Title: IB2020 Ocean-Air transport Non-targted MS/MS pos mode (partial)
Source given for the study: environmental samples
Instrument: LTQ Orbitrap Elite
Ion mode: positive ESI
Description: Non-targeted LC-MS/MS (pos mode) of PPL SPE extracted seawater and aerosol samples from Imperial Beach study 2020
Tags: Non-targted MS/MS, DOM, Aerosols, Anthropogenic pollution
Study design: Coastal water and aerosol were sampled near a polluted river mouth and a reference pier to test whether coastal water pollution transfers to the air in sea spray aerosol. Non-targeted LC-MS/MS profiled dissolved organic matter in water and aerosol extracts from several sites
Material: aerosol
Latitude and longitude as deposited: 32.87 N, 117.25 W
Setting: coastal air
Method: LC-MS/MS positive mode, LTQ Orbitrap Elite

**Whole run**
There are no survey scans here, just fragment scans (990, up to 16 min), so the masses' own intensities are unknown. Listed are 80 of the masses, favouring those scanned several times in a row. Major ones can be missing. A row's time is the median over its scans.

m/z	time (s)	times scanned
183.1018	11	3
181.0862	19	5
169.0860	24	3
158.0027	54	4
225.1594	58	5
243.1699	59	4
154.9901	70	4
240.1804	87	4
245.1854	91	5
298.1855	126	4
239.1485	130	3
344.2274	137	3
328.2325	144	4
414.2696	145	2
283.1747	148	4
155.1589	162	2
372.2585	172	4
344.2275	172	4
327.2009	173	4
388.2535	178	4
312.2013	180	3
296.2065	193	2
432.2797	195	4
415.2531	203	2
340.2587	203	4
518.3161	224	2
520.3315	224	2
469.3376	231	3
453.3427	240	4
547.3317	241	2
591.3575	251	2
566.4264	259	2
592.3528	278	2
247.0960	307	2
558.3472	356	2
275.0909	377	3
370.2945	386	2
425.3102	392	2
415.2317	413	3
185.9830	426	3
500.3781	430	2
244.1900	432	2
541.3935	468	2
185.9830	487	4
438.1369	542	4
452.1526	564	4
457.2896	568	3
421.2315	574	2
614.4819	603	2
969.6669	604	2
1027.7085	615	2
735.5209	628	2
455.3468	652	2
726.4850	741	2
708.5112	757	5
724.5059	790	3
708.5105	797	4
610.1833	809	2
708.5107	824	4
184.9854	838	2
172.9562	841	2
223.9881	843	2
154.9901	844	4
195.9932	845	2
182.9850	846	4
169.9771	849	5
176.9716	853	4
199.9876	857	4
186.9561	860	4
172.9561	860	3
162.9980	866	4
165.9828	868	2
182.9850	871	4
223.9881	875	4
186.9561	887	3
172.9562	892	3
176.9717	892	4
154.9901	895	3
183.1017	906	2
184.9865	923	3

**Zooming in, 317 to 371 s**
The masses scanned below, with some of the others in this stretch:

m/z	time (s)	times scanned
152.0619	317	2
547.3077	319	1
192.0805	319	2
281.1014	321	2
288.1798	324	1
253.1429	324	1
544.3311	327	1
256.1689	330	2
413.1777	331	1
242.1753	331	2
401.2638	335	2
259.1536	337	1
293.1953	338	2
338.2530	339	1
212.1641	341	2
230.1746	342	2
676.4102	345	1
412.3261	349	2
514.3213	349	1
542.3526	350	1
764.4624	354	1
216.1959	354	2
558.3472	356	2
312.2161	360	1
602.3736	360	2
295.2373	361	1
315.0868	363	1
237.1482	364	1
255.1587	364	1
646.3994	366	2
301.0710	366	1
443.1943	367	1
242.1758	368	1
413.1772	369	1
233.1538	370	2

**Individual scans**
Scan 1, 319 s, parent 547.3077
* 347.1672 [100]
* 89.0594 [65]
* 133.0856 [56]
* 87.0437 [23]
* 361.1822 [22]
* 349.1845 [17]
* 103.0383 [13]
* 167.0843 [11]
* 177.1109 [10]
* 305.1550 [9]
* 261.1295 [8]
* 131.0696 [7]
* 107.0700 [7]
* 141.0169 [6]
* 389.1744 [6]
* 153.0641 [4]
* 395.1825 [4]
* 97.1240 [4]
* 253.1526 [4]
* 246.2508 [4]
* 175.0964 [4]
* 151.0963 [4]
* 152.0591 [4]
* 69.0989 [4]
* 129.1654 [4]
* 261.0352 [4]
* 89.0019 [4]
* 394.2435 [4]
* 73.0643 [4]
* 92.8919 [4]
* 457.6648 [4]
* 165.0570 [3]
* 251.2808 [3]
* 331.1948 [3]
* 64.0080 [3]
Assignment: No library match. No formula scored well. By mass alone: 133.0856 C6H13O3+, 131.0696 C6H11O3+, 107.0700 C4H11O3+, 103.0383 C4H7O3+, 89.0594 C4H9O2+, 87.0437 C4H7O2+. Often a marker: 133.0856 (polyethylene glycol unit), 89.0594 (polyethylene glycol unit); isomers are possible.

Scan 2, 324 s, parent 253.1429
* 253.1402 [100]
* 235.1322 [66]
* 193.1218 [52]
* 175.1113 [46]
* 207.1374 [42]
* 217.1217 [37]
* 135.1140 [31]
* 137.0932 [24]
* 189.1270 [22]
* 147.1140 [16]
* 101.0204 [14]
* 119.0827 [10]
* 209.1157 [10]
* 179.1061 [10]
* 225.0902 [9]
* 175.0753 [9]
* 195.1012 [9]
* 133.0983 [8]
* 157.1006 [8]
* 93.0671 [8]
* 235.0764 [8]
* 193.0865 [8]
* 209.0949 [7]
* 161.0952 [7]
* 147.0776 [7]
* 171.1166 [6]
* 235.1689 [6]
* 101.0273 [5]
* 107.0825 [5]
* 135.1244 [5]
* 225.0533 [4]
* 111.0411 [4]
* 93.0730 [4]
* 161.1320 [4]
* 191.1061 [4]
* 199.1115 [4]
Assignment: C14H21O4+; most likely C14H20O4 as [M+H]+. No structure assigned. (p = 0.82).
Annotated peaks:
253.1402 precursor
235.1322 C14H19O3+ (H2O lost)
217.1217 C14H17O2+ (2 H2O lost)
209.1157 C12H17O3+ (C2H4O lost)
207.1374 C13H19O2+ (CH2O2 lost)
199.1115 C14H15O+ (3 H2O lost)
195.1012 C11H15O3+ (C3H6O lost)
193.1218 C12H17O2+ (C2H4O2 lost)
191.1061 C12H15O2+ (C2H6O2 lost)
189.1270 C13H17O+ (CH2O2 + H2O lost)
179.1061 C11H15O2+ (C3H6O2 lost)
175.1113 C12H15O+ (C2H6O3 lost)
175.0753 C11H11O2+
171.1166 C13H15+
161.1320 C12H17+ (C2H4O4 lost)
161.0952 C11H13O+ (C3H8O3 lost)
157.1006 C12H13+

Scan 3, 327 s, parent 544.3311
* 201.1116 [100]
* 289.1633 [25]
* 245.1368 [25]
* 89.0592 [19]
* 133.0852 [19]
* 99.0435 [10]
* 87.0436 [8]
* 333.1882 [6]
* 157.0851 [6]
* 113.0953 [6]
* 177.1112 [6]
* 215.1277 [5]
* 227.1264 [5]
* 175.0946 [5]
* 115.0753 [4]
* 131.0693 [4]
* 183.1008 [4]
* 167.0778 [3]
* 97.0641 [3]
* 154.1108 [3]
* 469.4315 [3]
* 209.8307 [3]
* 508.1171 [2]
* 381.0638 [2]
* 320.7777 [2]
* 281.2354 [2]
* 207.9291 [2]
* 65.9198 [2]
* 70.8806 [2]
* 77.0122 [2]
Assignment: Tentatively O=C(CCCCCCC(=O)OCCOCCOCCOCCO)OCCOCCOCCOCCO (C24H46O12, [M+NH4]+). (p = 0.59).
Annotated peaks:
289.1633 C14H25O6+
245.1368 C12H21O5+
227.1264 C12H19O4+
215.1277 C11H19O4+
201.1116 C10H17O4+
177.1112 C8H17O4+
157.0851 C8H13O3+
133.0852 C6H13O3+
131.0693 C6H11O3+
115.0753 C6H11O2+
113.0953 C7H13O+
99.0435 C5H7O2+
89.0592 C4H9O2+
87.0436 C4H7O2+
Structure candidates for C24H46O12 [M+NH4]+, most likely first:
O=C(CCCCCCC(=O)OCCOCCOCCOCCO)OCCOCCOCCOCCO, p=0.59
something else, p=0.41

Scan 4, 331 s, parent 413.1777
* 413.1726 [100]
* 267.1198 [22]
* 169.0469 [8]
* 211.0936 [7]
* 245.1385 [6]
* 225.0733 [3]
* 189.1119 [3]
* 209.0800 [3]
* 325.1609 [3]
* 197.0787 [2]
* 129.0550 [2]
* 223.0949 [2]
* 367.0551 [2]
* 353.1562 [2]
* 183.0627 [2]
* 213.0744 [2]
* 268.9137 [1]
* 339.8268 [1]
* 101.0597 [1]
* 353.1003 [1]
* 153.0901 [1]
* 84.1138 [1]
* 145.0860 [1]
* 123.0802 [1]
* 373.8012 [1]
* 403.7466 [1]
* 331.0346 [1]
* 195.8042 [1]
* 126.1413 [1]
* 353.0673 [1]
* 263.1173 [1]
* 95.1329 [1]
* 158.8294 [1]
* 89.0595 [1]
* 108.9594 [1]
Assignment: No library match. No formula scored well. Precursor loses C6H10O4 to 267.1198. By mass alone: 145.0860 C7H13O3+, 123.0802 C8H11O+, 101.0597 C5H9O2+, 89.0595 C4H9O2+.

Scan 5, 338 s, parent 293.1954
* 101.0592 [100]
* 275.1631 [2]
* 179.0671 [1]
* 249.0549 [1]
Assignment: C14H29O6+; most likely C14H28O6 as [M+H]+. No structure assigned. (p = 0.74).
Annotated peaks:
101.0592 C5H9O2+

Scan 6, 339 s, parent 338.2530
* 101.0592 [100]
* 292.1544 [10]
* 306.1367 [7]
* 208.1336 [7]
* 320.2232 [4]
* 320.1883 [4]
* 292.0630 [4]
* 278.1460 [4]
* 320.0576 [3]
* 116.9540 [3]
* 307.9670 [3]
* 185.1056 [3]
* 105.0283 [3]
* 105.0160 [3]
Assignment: Best ion formula, uncertain: C16H36NO6+. Another ion of the same compound would help confirm this. (p = 0.85).
Annotated peaks:
101.0592 C5H9O2+

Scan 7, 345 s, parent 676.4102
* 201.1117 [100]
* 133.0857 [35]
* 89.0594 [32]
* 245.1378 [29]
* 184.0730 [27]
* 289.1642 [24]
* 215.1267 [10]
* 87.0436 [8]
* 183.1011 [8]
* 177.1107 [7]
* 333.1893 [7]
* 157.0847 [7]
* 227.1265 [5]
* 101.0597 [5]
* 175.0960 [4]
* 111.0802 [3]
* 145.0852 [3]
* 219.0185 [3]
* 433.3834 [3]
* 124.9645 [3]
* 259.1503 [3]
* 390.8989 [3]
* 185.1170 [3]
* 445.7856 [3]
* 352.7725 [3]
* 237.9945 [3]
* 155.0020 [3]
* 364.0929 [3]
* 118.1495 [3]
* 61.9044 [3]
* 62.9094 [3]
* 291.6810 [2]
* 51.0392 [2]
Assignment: C30H62NO15+; most likely C30H58O15 as [M+NH4]+. No structure assigned. (p = 0.89).
Annotated peaks:
333.1893 C16H29O7+
289.1642 C14H25O6+
245.1378 C12H21O5+
227.1265 C12H19O4+
215.1267 C11H19O4+
201.1117 C10H17O4+
183.1011 C10H15O3+
177.1107 C8H17O4+
175.0960 C8H15O4+
157.0847 C8H13O3+
133.0857 C6H13O3+
101.0597 C5H9O2+
89.0594 C4H9O2+
87.0436 C4H7O2+
Structure candidates for C30H58O15 [M+NH4]+, most likely first:
O=C(O)CCCCCCC(=O)OCCOCCOCCOCCOCCOCCOCCOCCOCCOCCOCCO (in silico), p=0.07
O=C(CCCCCCC(=O)OCCOCCOCCOCCOCCOCCO)OCCOCCOCCOCCOCCO (in silico), p=0.04
something else, p=0.89

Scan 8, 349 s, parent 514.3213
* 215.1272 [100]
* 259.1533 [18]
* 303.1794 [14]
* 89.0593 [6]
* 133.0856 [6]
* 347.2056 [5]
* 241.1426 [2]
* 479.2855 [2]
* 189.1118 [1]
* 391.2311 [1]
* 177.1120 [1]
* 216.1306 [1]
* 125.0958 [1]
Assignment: C23H48NO11+; most likely C23H44O11 as [M+NH4]+. No structure assigned. (p = 0.88).
Annotated peaks:
259.1533 C13H23O5+
215.1272 C11H19O4+
133.0856 C6H13O3+
89.0593 C4H9O2+
Structure candidates for C23H44O11 [M+NH4]+, most likely first:
O=C(O)CCCCCCCC(=O)OCCOCCOCCOCCOCCOCCOCCO (in silico), p=0.15
O=C(CCCCCCCC(=O)OCCOCCOCCOCCO)OCCOCCOCCO (in silico), p=0.07
something else, p=0.78

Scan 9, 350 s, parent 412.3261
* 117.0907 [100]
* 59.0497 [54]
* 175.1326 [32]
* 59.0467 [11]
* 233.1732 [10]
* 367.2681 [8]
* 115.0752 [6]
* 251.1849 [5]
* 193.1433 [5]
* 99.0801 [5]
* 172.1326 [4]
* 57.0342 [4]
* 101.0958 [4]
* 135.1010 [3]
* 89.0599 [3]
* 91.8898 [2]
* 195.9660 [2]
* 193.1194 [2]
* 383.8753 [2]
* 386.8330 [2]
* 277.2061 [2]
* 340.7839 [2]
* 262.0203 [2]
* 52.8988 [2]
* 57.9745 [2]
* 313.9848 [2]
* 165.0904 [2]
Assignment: C20H46NO7+; most likely C20H42O7 as [M+NH4]+. No structure assigned. (p = 0.86).
Annotated peaks:
367.2681 C18H39O7+ (C2H7N lost)
251.1849 C12H27O5+
193.1433 C9H21O4+
175.1326 C9H19O3+
117.0907 C6H13O2+
115.0752 C6H11O2+
99.0801 C6H11O+
59.0497 C3H7O+
Structure candidates for C20H42O7 [M+NH4]+, most likely first:
CCOC(C)COC(C)COC(C)COC(C)COC(C)COC(C)CO, p=0.34
CCOCC(C)OCC(C)OCC(C)OCC(C)OCC(C)OCC(C)O, p=0.25
something else, p=0.41

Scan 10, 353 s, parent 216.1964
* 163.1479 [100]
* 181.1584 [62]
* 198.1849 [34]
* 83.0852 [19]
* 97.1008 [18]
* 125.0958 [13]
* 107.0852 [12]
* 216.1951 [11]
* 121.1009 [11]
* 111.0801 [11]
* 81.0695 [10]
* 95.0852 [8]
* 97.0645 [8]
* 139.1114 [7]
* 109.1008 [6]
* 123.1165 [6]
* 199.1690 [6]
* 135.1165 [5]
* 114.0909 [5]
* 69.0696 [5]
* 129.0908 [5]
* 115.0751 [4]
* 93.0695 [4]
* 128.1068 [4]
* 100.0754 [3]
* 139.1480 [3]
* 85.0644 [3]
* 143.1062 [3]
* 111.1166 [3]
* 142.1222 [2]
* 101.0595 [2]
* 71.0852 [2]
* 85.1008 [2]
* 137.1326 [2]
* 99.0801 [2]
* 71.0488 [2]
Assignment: C12H26NO2+; most likely C12H25NO2 as [M+H]+. No structure assigned. (p = 0.89).
Annotated peaks:
216.1951 precursor
199.1690 C12H23O2+ (NH3 lost)
198.1849 C12H24NO+ (H2O lost)
181.1584 C12H21O+ (H2O + NH3 lost)
163.1479 C12H19+ (2 H2O + NH3 lost)
139.1114 C9H15O+
135.1165 C10H15+
129.0908 C7H13O2+ (C5H13N lost)
123.1165 C9H15+
121.1009 C9H13+
115.0751 C6H11O2+
114.0909 C6H12NO+
111.0801 C7H11O+
109.1008 C8H13+
107.0852 C8H11+
97.1008 C7H13+
97.0645 C6H9O+
95.0852 C7H11+
83.0852 C6H11+
81.0695 C6H9+
69.0696 C5H9+
Structure candidates for C12H25NO2 [M+H]+, most likely first:
12-hydroxydodecanamide, NC(=O)CCCCCCCCCCCO, p=0.16
12-Aminododecanoic acid, NCCCCCCCCCCCC(=O)O, p=0.04
something else, p=0.80

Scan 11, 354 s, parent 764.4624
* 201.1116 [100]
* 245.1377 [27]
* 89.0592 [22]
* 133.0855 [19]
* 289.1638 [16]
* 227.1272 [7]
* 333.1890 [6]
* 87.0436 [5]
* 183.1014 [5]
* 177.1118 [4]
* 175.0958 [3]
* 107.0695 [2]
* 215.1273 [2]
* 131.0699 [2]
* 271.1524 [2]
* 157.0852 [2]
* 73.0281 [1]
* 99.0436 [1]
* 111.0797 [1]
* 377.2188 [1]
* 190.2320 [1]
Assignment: C34H70NO17+; most likely C34H66O17 as [M+NH4]+. No structure assigned. (p = 0.83).
Annotated peaks:
333.1890 C16H29O7+
289.1638 C14H25O6+
245.1377 C12H21O5+
227.1272 C12H19O4+
201.1116 C10H17O4+
183.1014 C10H15O3+
133.0855 C6H13O3+
89.0592 C4H9O2+
87.0436 C4H7O2+
Structure candidates for C34H66O17 [M+NH4]+, most likely first:
O=C(O)CCCCCCC(=O)OCCOCCOCCOCCOCCOCCOCCOCCOCCOCCOCCOCCOCCO (in silico), p=0.15
something else, p=0.85

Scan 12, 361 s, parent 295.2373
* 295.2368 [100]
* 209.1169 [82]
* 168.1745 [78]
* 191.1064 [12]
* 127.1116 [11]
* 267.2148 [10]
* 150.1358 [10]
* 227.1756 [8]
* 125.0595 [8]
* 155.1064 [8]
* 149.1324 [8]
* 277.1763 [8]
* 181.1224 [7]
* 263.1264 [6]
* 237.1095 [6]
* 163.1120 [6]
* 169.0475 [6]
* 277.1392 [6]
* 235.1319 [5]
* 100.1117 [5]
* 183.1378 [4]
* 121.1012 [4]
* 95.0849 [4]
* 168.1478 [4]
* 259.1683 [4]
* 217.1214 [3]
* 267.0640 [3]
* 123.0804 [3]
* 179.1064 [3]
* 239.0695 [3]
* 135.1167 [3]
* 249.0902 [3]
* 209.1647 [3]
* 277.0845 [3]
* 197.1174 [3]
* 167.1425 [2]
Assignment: Composition C17H31N2O2+; not identified further. A better scan would help confirm this.

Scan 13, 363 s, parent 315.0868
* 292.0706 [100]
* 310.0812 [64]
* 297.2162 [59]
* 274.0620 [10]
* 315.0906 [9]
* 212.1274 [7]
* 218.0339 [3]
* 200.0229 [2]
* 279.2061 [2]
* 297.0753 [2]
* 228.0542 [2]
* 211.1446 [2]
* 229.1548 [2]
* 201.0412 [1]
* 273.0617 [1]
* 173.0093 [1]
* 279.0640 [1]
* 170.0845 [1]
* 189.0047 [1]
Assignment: Best ion formula, uncertain: C15H17ClN2NaO2+. Another ion of the same compound would help confirm this. Much of the strong signal is not assigned to this ion.

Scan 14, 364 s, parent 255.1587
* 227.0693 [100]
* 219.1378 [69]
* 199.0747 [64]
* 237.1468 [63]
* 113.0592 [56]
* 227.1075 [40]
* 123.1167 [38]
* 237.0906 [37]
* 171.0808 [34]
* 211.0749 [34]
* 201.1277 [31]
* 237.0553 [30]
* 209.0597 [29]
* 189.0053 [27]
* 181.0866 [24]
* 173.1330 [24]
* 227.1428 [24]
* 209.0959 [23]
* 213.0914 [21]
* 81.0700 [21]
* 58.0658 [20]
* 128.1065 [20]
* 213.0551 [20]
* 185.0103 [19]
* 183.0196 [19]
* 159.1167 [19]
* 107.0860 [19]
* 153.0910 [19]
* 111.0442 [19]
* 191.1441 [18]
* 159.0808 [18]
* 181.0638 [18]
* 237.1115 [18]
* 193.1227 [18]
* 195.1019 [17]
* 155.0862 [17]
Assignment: Best ion formula, uncertain: C14H23O4+.

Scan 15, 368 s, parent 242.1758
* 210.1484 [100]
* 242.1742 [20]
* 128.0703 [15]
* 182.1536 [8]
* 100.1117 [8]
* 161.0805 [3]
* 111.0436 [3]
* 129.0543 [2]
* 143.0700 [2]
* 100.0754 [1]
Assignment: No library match. No formula scored well. Precursor loses CH4O to 210.1484. By mass alone: 128.0703 C6H10NO2+, 100.1117 C6H14N+.

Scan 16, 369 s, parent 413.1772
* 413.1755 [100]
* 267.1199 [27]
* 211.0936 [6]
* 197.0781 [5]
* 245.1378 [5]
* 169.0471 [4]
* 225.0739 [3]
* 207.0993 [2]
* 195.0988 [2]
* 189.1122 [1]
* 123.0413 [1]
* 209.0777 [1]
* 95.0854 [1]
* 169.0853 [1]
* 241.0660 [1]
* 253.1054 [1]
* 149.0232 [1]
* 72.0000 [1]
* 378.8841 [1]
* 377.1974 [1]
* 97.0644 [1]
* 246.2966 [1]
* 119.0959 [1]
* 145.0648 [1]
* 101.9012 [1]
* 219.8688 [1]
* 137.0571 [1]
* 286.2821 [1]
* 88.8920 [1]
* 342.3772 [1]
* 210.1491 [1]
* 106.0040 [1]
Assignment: Best ion formula, uncertain: C18H30NaO9+. (p = 0.79).
Annotated peaks:
413.1755 precursor
267.1199 C12H20NaO5+
245.1378 C12H21O5+
211.0936 C9H16NaO4+
209.0777 C9H14NaO4+
207.0993 C10H16NaO3+
197.0781 C8H14NaO4+
195.0988 C9H16NaO3+
189.1122 C9H17O4+
169.0471 C6H10NaO4+
123.0413 C5H8NaO2+
95.0854 C7H11+

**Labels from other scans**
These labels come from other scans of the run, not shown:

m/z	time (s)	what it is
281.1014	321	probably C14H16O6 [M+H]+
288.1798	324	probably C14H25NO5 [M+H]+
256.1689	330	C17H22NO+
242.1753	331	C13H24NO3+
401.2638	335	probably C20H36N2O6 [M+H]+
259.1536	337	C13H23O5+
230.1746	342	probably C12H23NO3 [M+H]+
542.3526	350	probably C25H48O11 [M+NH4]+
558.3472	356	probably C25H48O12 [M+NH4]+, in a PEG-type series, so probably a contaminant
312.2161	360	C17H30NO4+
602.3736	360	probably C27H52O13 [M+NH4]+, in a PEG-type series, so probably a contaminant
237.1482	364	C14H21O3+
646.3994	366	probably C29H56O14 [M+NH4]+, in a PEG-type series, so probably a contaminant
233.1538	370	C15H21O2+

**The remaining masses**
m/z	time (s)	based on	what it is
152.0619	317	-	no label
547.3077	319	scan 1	no label
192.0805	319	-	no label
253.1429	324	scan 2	probably C14H20O4 [M+H]+
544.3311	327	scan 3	tentatively O=C(CCCCCCC(=O)OCCOCCOCCOCCO)OCCOCCOCCOCCO, C24H46O12 [M+NH4]+, usually a lab contaminant
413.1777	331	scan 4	no label
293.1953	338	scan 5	probably C14H28O6 [M+H]+
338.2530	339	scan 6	tentatively C16H36NO6+
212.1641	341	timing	probably [M+H-H2O]+ of the molecule that gives 230.1746 (C12H23NO3)
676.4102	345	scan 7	probably C30H58O15 [M+NH4]+
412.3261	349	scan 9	probably C20H42O7 [M+NH4]+
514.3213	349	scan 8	probably C23H44O11 [M+NH4]+, in a PEG-type series, so probably a contaminant
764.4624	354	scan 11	probably C34H66O17 [M+NH4]+
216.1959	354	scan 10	probably C12H25NO2 [M+H]+
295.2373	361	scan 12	probably C17H31N2O2+
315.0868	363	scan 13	tentatively C15H17ClN2NaO2+ (the spectrum may be mixed)
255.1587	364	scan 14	tentatively C14H23O4+
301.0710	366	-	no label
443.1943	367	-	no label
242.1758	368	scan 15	no label
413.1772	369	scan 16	tentatively C18H30NaO9+

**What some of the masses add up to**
- At 342 s, 2 masses probably come from one molecule, C12H23NO3: 230.1746 [M+H]+ and 212.1641 [M+H-H2O]+.